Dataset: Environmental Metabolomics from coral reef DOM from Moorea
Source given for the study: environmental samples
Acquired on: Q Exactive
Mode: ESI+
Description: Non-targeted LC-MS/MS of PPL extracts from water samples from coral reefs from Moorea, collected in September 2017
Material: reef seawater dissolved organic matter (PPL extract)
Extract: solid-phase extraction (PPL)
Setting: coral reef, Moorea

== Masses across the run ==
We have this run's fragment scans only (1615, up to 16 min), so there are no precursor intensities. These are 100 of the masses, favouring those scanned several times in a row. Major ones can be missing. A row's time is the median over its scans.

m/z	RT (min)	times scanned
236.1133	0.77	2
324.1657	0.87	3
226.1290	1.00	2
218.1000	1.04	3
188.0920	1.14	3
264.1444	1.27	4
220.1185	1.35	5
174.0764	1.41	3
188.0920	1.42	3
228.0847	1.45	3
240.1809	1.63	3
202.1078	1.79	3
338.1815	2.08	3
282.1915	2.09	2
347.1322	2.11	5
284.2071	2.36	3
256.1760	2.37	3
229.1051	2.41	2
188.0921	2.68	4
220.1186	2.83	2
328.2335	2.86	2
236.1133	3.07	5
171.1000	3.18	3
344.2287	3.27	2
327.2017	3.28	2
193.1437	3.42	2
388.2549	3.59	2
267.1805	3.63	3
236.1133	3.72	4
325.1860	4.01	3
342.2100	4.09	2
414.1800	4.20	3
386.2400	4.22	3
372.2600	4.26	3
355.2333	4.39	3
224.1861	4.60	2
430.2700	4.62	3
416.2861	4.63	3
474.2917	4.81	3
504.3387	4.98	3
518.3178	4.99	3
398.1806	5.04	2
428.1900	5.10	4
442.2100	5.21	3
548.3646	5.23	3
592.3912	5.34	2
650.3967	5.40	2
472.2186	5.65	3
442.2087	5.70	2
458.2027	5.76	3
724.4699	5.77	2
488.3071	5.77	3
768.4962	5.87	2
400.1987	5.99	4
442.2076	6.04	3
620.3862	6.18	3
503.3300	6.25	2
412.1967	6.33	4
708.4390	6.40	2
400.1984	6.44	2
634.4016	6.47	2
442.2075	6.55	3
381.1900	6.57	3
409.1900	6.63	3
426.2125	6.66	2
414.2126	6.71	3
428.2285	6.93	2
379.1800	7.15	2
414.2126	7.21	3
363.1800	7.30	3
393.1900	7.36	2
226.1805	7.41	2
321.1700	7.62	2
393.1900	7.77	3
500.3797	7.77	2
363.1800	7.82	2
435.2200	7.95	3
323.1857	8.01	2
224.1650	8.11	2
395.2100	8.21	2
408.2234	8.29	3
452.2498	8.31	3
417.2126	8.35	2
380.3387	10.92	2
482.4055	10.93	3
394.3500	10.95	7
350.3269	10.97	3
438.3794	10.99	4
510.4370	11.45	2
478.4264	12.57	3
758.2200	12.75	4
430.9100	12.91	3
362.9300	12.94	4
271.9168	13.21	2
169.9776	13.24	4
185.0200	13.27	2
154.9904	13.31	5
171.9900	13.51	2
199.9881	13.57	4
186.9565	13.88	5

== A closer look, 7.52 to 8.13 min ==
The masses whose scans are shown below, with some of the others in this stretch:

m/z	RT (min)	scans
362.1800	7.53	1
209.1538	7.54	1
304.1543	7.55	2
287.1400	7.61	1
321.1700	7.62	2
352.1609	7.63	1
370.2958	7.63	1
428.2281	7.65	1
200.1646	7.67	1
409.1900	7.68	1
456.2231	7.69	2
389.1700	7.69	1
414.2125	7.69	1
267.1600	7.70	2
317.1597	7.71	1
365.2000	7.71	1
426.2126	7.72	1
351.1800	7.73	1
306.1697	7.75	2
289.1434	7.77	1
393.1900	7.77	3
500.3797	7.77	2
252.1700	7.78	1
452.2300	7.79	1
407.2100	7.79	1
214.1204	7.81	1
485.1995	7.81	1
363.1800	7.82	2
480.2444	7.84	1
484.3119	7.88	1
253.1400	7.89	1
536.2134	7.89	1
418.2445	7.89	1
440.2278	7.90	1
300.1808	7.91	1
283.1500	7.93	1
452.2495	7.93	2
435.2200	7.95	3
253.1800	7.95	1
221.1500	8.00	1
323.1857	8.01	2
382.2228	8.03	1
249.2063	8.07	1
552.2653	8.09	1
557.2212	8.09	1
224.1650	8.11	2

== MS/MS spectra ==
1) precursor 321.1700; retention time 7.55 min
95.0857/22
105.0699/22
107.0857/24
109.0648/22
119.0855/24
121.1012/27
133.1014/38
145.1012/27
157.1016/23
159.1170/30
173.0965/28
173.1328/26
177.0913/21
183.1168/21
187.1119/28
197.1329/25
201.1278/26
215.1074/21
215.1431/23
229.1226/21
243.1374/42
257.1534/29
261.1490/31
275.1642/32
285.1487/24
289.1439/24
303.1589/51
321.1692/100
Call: Ion C18H25O5+, likely [M+H]+ of C18H24O5; structure open. Estimated probability 0.87.
Peak assignments:
95.0857: C7H11+
105.0699: C8H9+
107.0857: C8H11+
109.0648: C7H9O+
119.0855: C9H11+
121.1012: C9H13+
133.1014: C10H13+
145.1012: C11H13+
157.1016: C12H13+
159.1170: C12H15+
173.0965: C12H13O+
173.1328: C13H17+
177.0913: C11H13O2+
183.1168: C14H15+
187.1119: C13H15O+
197.1329: C15H17+
201.1278: C14H17O+
215.1074: C14H15O2+
215.1431: C15H19O+
229.1226: C15H17O2+ (C3H8O3 lost)
243.1374: C16H19O2+ (C2H6O3 lost)
257.1534: C17H21O2+ (CH2O2 + H2O lost)
261.1490: C16H21O3+ (C2H4O2 lost)
275.1642: C17H23O3+ (CH2O2 lost)
285.1487: C18H21O3+ (2 H2O lost)
289.1439: C17H21O4+ (CH4O lost)
303.1589: C18H23O4+ (H2O lost)
321.1692: precursor

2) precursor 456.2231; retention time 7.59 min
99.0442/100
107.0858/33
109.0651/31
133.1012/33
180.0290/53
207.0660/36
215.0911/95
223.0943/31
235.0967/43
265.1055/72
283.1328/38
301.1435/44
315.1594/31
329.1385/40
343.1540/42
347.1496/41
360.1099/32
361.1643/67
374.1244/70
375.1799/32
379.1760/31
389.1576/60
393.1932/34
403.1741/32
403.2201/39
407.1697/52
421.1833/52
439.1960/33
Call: The ion is C22H34NO9+. Estimated probability 0.99.
Peak assignments:
99.0442: C5H7O2+
107.0858: C8H11+
109.0651: C7H9O+
133.1012: C10H13+
180.0290: C8H6NO4+
207.0660: C11H11O4+
215.0911: C10H15O5+
235.0967: C13H15O4+
315.1594: C19H23O4+
329.1385: C19H21O5+
343.1540: C20H23O5+
347.1496: C19H23O6+
361.1643: C20H25O6+
375.1799: C21H27O6+
379.1760: C20H27O7+ (C2H7NO2 lost)
403.2201: C19H33NO8+•
407.1697: C21H27O8+
439.1960: C22H31O9+ (NH3 lost)

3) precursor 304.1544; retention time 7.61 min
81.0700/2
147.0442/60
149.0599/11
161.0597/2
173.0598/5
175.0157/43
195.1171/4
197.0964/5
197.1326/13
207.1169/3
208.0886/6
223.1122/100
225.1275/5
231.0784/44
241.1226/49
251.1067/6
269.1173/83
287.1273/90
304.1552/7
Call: Ion C17H22NO4+, likely [M+NH4]+ of C17H18O4; structure open. Estimated probability 0.94.
Peak assignments:
147.0442: C9H7O2+
149.0599: C9H9O2+
173.0598: C11H9O2+
195.1171: C15H15+
197.0964: C14H13O+
197.1326: C15H17+
223.1122: C16H15O+
225.1275: C16H17O+ (CH5NO3 lost)
241.1226: C16H17O2+ (CH5NO2 lost)
251.1067: C17H15O2+ (2 H2O + NH3 lost)
269.1173: C17H17O3+ (H2O + NH3 lost)
287.1273: C17H19O4+ (NH3 lost)
304.1552: precursor

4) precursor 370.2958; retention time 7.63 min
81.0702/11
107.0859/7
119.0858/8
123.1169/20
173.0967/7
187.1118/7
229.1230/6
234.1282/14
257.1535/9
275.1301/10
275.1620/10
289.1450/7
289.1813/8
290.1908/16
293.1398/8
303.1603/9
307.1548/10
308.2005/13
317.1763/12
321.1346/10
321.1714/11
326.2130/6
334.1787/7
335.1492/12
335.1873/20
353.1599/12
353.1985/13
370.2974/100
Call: Best ion formula, uncertain: C21H40NO4+. A better scan would help confirm this.

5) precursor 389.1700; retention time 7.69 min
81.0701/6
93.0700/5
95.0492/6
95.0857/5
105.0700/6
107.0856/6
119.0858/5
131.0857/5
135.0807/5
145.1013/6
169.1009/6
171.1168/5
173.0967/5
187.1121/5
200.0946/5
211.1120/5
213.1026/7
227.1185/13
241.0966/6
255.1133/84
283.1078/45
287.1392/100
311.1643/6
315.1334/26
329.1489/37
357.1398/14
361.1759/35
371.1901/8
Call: Ion C20H25N2O6+, likely [M+H]+ of C20H24N2O6; structure open. Estimated probability 0.90.
Peak assignments:
81.0701: C6H9+
93.0700: C7H9+
95.0492: C6H7O+
95.0857: C7H11+
105.0700: C8H9+
107.0856: C8H11+
119.0858: C9H11+
131.0857: C10H11+
135.0807: C9H11O+
145.1013: C11H13+
169.1009: C13H13+
171.1168: C13H15+
173.0967: C12H13O+
187.1121: C13H15O+
211.1120: C15H15O+
213.1026: C13H13N2O+
227.1185: C14H15N2O+
241.0966: C14H13N2O2+
255.1133: C15H15N2O2+
283.1078: C16H15N2O3+
287.1392: C16H19N2O3+
315.1334: C17H19N2O4+ (C3H6O2 lost)
329.1489: C18H21N2O4+ (C2H4O2 lost)
361.1759: C19H25N2O5+ (CO lost)

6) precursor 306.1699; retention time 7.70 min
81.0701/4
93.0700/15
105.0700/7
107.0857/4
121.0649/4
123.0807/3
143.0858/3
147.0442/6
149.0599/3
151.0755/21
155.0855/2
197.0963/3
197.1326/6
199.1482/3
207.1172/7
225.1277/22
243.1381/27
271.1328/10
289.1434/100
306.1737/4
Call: Ion C17H24NO4+, likely [M+NH4]+ of C17H20O4; structure open. Estimated probability 0.99.
Peak assignments:
81.0701: C6H9+
93.0700: C7H9+
105.0700: C8H9+
107.0857: C8H11+
121.0649: C8H9O+
147.0442: C9H7O2+
151.0755: C9H11O2+
197.1326: C15H17+
207.1172: C16H15+
225.1277: C16H17O+
243.1381: C16H19O2+ (CH5NO2 lost)
271.1328: C17H19O3+ (H2O + NH3 lost)
289.1434: C17H21O4+ (NH3 lost)
306.1737: precursor

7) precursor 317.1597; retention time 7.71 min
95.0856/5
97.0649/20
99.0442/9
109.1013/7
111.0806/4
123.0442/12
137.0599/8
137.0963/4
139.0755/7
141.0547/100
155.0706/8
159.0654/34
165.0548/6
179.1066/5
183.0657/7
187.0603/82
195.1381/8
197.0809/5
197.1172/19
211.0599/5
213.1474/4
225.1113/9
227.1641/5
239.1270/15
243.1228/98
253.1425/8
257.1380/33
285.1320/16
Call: Ion C15H25O7+, likely [M+H]+ of C15H24O7; structure open. Estimated probability 0.90.
Peak assignments:
95.0856: C7H11+
97.0649: C6H9O+
99.0442: C5H7O2+
109.1013: C8H13+
111.0806: C7H11O+
123.0442: C7H7O2+
137.0599: C8H9O2+
137.0963: C9H13O+
139.0755: C8H11O2+
141.0547: C7H9O3+
155.0706: C8H11O3+
159.0654: C7H11O4+
165.0548: C9H9O3+
179.1066: C11H15O2+
183.0657: C9H11O4+
187.0603: C8H11O5+
195.1381: C12H19O2+
197.0809: C10H13O4+
197.1172: C11H17O3+
227.1641: C13H23O3+ (C2H2O4 lost)
243.1228: C12H19O5+ (C3H6O2 lost)
257.1380: C13H21O5+ (C2H4O2 lost)

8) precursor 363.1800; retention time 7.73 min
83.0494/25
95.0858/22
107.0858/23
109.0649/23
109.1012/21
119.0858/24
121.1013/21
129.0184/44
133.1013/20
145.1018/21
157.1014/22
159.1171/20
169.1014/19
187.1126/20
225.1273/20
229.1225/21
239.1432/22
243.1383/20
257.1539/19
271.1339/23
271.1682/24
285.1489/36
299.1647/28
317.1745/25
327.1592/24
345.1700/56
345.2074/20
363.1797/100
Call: The ion is C20H27O6+. Estimated probability 1.00.
Peak assignments:
83.0494: C5H7O+
95.0858: C7H11+
107.0858: C8H11+
109.0649: C7H9O+
109.1012: C8H13+
119.0858: C9H11+
121.1013: C9H13+
129.0184: C5H5O4+
133.1013: C10H13+
145.1018: C11H13+
157.1014: C12H13+
159.1171: C12H15+
169.1014: C13H13+
187.1126: C13H15O+
225.1273: C16H17O+
229.1225: C15H17O2+
239.1432: C17H19O+
243.1383: C16H19O2+
257.1539: C17H21O2+
271.1339: C17H19O3+ (C3H8O3 lost)
285.1489: C18H21O3+ (C2H6O3 lost)
299.1647: C19H23O3+ (CH2O2 + H2O lost)
317.1745: C19H25O4+ (CH2O2 lost)
327.1592: C20H23O4+ (2 H2O lost)
345.1700: C20H25O5+ (H2O lost)
363.1797: precursor

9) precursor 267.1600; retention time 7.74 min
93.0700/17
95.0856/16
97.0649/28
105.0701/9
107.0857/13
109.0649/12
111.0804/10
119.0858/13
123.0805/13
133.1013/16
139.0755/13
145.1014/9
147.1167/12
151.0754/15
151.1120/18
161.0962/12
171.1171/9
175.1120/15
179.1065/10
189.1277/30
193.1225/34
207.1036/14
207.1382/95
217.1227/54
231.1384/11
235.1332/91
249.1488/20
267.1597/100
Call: The ion is C15H23O4+. Estimated probability 1.00.
Peak assignments:
93.0700: C7H9+
95.0856: C7H11+
97.0649: C6H9O+
105.0701: C8H9+
107.0857: C8H11+
109.0649: C7H9O+
111.0804: C7H11O+
119.0858: C9H11+
123.0805: C8H11O+
133.1013: C10H13+
139.0755: C8H11O2+
145.1014: C11H13+
147.1167: C11H15+
151.0754: C9H11O2+
151.1120: C10H15O+
161.0962: C11H13O+
171.1171: C13H15+
175.1120: C12H15O+ (C3H8O3 lost)
179.1065: C11H15O2+ (C4H8O2 lost)
189.1277: C13H17O+ (C2H6O3 lost)
193.1225: C12H17O2+ (C3H6O2 lost)
207.1382: C13H19O2+ (C2H4O2 lost)
217.1227: C14H17O2+
231.1384: C15H19O2+ (2 H2O lost)
235.1332: C14H19O3+ (CH4O lost)
249.1488: C15H21O3+ (H2O lost)
267.1597: precursor

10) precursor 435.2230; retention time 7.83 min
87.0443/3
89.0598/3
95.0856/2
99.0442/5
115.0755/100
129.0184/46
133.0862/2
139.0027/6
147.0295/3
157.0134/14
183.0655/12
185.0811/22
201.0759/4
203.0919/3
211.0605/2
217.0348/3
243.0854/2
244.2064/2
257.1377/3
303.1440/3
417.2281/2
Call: Ion C20H35O10+, likely [M+H]+ of C20H34O10; structure open. Estimated probability 0.93. Class: Carboxylic acids and derivatives.
Peak assignments:
99.0442: C5H7O2+
115.0755: C6H11O2+
129.0184: C5H5O4+
157.0134: C6H5O5+
183.0655: C9H11O4+
185.0811: C9H13O4+

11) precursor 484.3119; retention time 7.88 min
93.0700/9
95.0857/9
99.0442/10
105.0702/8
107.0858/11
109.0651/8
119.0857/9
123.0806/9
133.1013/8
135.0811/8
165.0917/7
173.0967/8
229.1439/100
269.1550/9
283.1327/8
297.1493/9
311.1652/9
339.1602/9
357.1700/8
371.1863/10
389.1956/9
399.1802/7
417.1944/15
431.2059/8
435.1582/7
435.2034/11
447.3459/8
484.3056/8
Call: Best ion formula, uncertain: C26H46NO5S+. A better scan would help confirm this. Estimated probability 0.78.
Peak assignments:
93.0700: C7H9+
95.0857: C7H11+
99.0442: C5H7O2+
105.0702: C8H9+
107.0858: C8H11+
109.0651: C7H9O+
119.0857: C9H11+
123.0806: C8H11O+
133.1013: C10H13+
135.0811: C9H11O+
165.0917: C10H13O2+
173.0967: C12H13O+
229.1439: C12H21O4+
484.3056: precursor

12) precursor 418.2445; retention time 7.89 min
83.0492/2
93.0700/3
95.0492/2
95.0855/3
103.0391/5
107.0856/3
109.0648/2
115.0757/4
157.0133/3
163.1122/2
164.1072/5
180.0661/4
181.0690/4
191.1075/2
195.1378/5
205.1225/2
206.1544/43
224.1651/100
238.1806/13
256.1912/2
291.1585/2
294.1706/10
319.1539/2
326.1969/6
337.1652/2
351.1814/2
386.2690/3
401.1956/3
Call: Best ion formula, uncertain: C20H36NO8+. A better scan would help confirm this. Estimated probability 0.72.
Peak assignments:
103.0391: C4H7O3+
164.1072: C10H14NO+
180.0661: C9H10NO3+
195.1378: C12H19O2+
206.1544: C13H20NO+
224.1651: C13H22NO2+
238.1806: C14H24NO2+
326.1969: C17H28NO5+ (C3H8O3 lost)

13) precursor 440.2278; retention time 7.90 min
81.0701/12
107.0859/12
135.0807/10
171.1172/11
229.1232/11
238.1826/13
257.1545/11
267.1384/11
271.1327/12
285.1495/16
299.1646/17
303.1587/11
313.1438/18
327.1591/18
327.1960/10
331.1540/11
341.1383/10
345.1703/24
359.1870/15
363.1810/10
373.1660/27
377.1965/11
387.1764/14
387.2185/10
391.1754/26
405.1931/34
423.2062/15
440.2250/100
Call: By mass alone: 171.1172 C13H15+, 135.0807 C9H11O+, 107.0859 C8H11+, 81.0701 C6H9+.

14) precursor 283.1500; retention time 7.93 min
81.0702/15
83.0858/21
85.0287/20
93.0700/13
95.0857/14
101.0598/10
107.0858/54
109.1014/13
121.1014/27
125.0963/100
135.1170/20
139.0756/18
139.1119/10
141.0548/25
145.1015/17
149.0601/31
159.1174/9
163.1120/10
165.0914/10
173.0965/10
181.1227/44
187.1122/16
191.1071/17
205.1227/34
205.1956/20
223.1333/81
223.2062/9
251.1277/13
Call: By mass alone: 159.1174 C12H15+, 145.1015 C11H13+, 139.1119 C9H15O+, 125.0963 C8H13O+, 121.1014 C9H13+, 109.1014 C8H13+, 107.0858 C8H11+, 101.0598 C5H9O2+, 95.0857 C7H11+, 93.0700 C7H9+, 85.0287 C4H5O2+, 83.0858 C6H11+, 81.0702 C6H9+.

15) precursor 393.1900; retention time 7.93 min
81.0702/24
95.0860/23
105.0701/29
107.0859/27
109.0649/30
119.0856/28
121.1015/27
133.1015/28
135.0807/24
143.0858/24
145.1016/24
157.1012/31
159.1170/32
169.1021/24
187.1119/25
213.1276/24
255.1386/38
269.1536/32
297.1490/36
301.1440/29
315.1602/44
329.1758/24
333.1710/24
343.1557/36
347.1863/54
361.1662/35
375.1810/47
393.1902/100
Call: Ion C21H29O7+, likely [M+H]+ of C21H28O7; structure open. Estimated probability 0.75.
Peak assignments:
81.0702: C6H9+
95.0860: C7H11+
105.0701: C8H9+
107.0859: C8H11+
109.0649: C7H9O+
119.0856: C9H11+
121.1015: C9H13+
133.1015: C10H13+
135.0807: C9H11O+
143.0858: C11H11+
145.1016: C11H13+
157.1012: C12H13+
159.1170: C12H15+
169.1021: C13H13+
187.1119: C13H15O+
213.1276: C15H17O+
255.1386: C17H19O2+
269.1536: C18H21O2+
297.1490: C19H21O3+
301.1440: C18H21O4+ (C3H8O3 lost)
315.1602: C19H23O4+ (C2H6O3 lost)
329.1758: C20H25O4+ (CH2O2 + H2O lost)
333.1710: C19H25O5+ (C2H4O2 lost)
347.1863: C20H27O5+ (CH2O2 lost)
361.1662: C20H25O6+ (CH4O lost)
375.1810: C21H27O6+ (H2O lost)
393.1902: precursor

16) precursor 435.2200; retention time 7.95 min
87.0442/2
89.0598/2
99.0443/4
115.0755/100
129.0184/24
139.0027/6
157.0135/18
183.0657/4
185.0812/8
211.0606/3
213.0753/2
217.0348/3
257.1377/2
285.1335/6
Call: By mass alone: 157.0135 C6H5O5+, 129.0184 C5H5O4+, 115.0755 C6H11O2+.

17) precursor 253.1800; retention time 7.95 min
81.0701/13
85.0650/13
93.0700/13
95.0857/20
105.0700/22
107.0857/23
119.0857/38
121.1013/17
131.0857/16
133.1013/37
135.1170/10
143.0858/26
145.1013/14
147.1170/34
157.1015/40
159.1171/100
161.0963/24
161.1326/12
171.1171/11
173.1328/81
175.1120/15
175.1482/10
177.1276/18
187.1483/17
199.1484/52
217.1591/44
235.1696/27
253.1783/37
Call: The ion is C15H25O3+. Estimated probability 1.00.
Peak assignments:
81.0701: C6H9+
85.0650: C5H9O+
93.0700: C7H9+
95.0857: C7H11+
105.0700: C8H9+
107.0857: C8H11+
119.0857: C9H11+
121.1013: C9H13+
131.0857: C10H11+
133.1013: C10H13+
135.1170: C10H15+
147.1170: C11H15+
157.1015: C12H13+
159.1171: C12H15+
161.1326: C12H17+ (C3H8O3 lost)
171.1171: C13H15+
173.1328: C13H17+
175.1120: C12H15O+
175.1482: C13H19+ (C2H6O3 lost)
177.1276: C12H17O+ (C3H8O2 lost)
187.1483: C14H19+
199.1484: C15H19+ (3 H2O lost)
217.1591: C15H21O+ (2 H2O lost)
235.1696: C15H23O2+ (H2O lost)
253.1783: precursor

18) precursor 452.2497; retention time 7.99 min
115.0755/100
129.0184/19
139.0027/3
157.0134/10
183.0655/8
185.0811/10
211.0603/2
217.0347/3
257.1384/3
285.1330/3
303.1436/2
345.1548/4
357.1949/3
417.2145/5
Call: Ion C20H38NO10+, likely [M+NH4]+ of C20H34O10; structure open. Estimated probability 0.96. Class: Carboxylic acids and derivatives.
Peak assignments:
115.0755: C6H11O2+
129.0184: C5H5O4+
157.0134: C6H5O5+
183.0655: C9H11O4+
185.0811: C9H13O4+

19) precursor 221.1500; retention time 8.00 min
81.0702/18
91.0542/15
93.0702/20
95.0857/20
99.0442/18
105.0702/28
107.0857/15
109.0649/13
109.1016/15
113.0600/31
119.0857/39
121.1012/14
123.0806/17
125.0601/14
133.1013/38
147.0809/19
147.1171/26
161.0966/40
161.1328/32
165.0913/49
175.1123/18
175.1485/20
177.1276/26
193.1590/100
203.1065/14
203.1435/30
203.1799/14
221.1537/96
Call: By mass alone: 113.0600 C6H9O2+, 109.1016 C8H13+, 99.0442 C5H7O2+, 95.0857 C7H11+, 81.0702 C6H9+.

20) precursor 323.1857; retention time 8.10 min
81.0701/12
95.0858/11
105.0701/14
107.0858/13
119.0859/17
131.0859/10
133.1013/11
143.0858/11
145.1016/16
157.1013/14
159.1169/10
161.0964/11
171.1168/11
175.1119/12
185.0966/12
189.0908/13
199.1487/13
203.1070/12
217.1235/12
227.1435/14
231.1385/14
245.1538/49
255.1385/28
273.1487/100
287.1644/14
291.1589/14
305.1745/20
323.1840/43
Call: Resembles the [M+H]+ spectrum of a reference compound (COC(=O)C1=CC(O)C23OOC1CC2(C)CCC3C(C)C, m/z 297.1697); the precursor differs by +C2H2. So [M+H]+ of C18H26O5. Treat the relationship as a lead only.
Peak assignments:
81.0701: C6H9+
95.0858: C7H11+
105.0701: C8H9+
107.0858: C8H11+
119.0859: C9H11+
131.0859: C10H11+
133.1013: C10H13+
145.1016: C11H13+
157.1013: C12H13+
159.1169: C12H15+
161.0964: C11H13O+
171.1168: C13H15+
175.1119: C12H15O+
189.0908: C12H13O2+
199.1487: C15H19+
227.1435: C16H19O+
231.1385: C15H19O2+ (C3H8O3 lost)
245.1538: C16H21O2+ (C2H6O3 lost)
255.1385: C17H19O2+
273.1487: C17H21O3+
291.1589: C17H23O4+ (CH4O lost)
305.1745: C18H25O4+ (H2O lost)
323.1840: precursor

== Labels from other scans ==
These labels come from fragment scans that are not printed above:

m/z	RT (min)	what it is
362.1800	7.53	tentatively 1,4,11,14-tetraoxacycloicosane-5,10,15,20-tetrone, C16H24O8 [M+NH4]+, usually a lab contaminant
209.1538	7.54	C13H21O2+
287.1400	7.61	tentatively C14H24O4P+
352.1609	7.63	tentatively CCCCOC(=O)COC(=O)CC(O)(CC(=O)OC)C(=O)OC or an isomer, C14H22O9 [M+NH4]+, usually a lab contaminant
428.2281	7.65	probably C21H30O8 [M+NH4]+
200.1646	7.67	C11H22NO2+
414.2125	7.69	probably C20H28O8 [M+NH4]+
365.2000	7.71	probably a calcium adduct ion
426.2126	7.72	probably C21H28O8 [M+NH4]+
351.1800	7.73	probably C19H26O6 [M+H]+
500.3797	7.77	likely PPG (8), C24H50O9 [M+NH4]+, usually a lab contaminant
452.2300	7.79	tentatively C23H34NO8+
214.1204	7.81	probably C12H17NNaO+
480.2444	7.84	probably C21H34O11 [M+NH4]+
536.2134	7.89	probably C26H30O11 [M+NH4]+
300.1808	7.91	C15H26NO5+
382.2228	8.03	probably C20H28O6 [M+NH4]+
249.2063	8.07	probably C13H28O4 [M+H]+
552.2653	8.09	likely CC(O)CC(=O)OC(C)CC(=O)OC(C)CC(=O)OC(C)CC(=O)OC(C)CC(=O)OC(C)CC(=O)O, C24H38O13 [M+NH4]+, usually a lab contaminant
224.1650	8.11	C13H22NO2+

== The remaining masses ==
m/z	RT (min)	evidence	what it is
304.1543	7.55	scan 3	probably C17H18O4 [M+NH4]+
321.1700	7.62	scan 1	probably C18H24O5 [M+H]+
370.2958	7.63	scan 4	tentatively C21H40NO4+
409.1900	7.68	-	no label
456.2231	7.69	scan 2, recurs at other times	C22H34NO9+ (perhaps background, or a peak's tail)
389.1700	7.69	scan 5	probably C20H24N2O6 [M+H]+
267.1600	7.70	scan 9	C15H23O4+
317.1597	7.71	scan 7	probably C15H24O7 [M+H]+
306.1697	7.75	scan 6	probably C17H20O4 [M+NH4]+
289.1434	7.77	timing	probably [M+H]+ of the molecule that gives 306.1697 (C17H20O4)
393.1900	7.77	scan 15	probably C21H28O7 [M+H]+
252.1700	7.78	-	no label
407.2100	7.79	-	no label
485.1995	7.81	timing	probably [M+Na]+ of the molecule that gives 480.2444 (C21H34O11)
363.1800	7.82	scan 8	C20H27O6+
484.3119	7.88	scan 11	tentatively C26H46NO5S+
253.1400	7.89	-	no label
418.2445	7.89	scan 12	tentatively C20H36NO8+
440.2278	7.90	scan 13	no label
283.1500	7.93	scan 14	no label
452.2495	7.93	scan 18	probably C20H34O10 [M+NH4]+
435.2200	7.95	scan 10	probably C20H34O10 [M+H]+
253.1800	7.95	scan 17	C15H25O3+
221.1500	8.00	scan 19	no label
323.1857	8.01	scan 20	probably C18H26O5 [M+H]+
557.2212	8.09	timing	probably [M+Na]+ of the molecule that gives 552.2653 (C24H38O13), usually a lab contaminant

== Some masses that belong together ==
- At 7.75 min, 2 masses probably come from one molecule, C17H20O4: 306.1697 [M+NH4]+ and 289.1434 [M+H]+.
- At 7.84 min, 2 masses probably come from one molecule, C21H34O11: 480.2444 [M+NH4]+ and 485.1995 [M+Na]+.
- At 8.09 min, 2 masses probably come from one molecule, likely CC(O)CC(=O)OC(C)CC(=O)OC(C)CC(=O)OC(C)CC(=O)OC(C)CC(=O)OC(C)CC(=O)O (C24H38O13), usually a lab contaminant: 552.2653 [M+NH4]+ and 557.2212 [M+Na]+.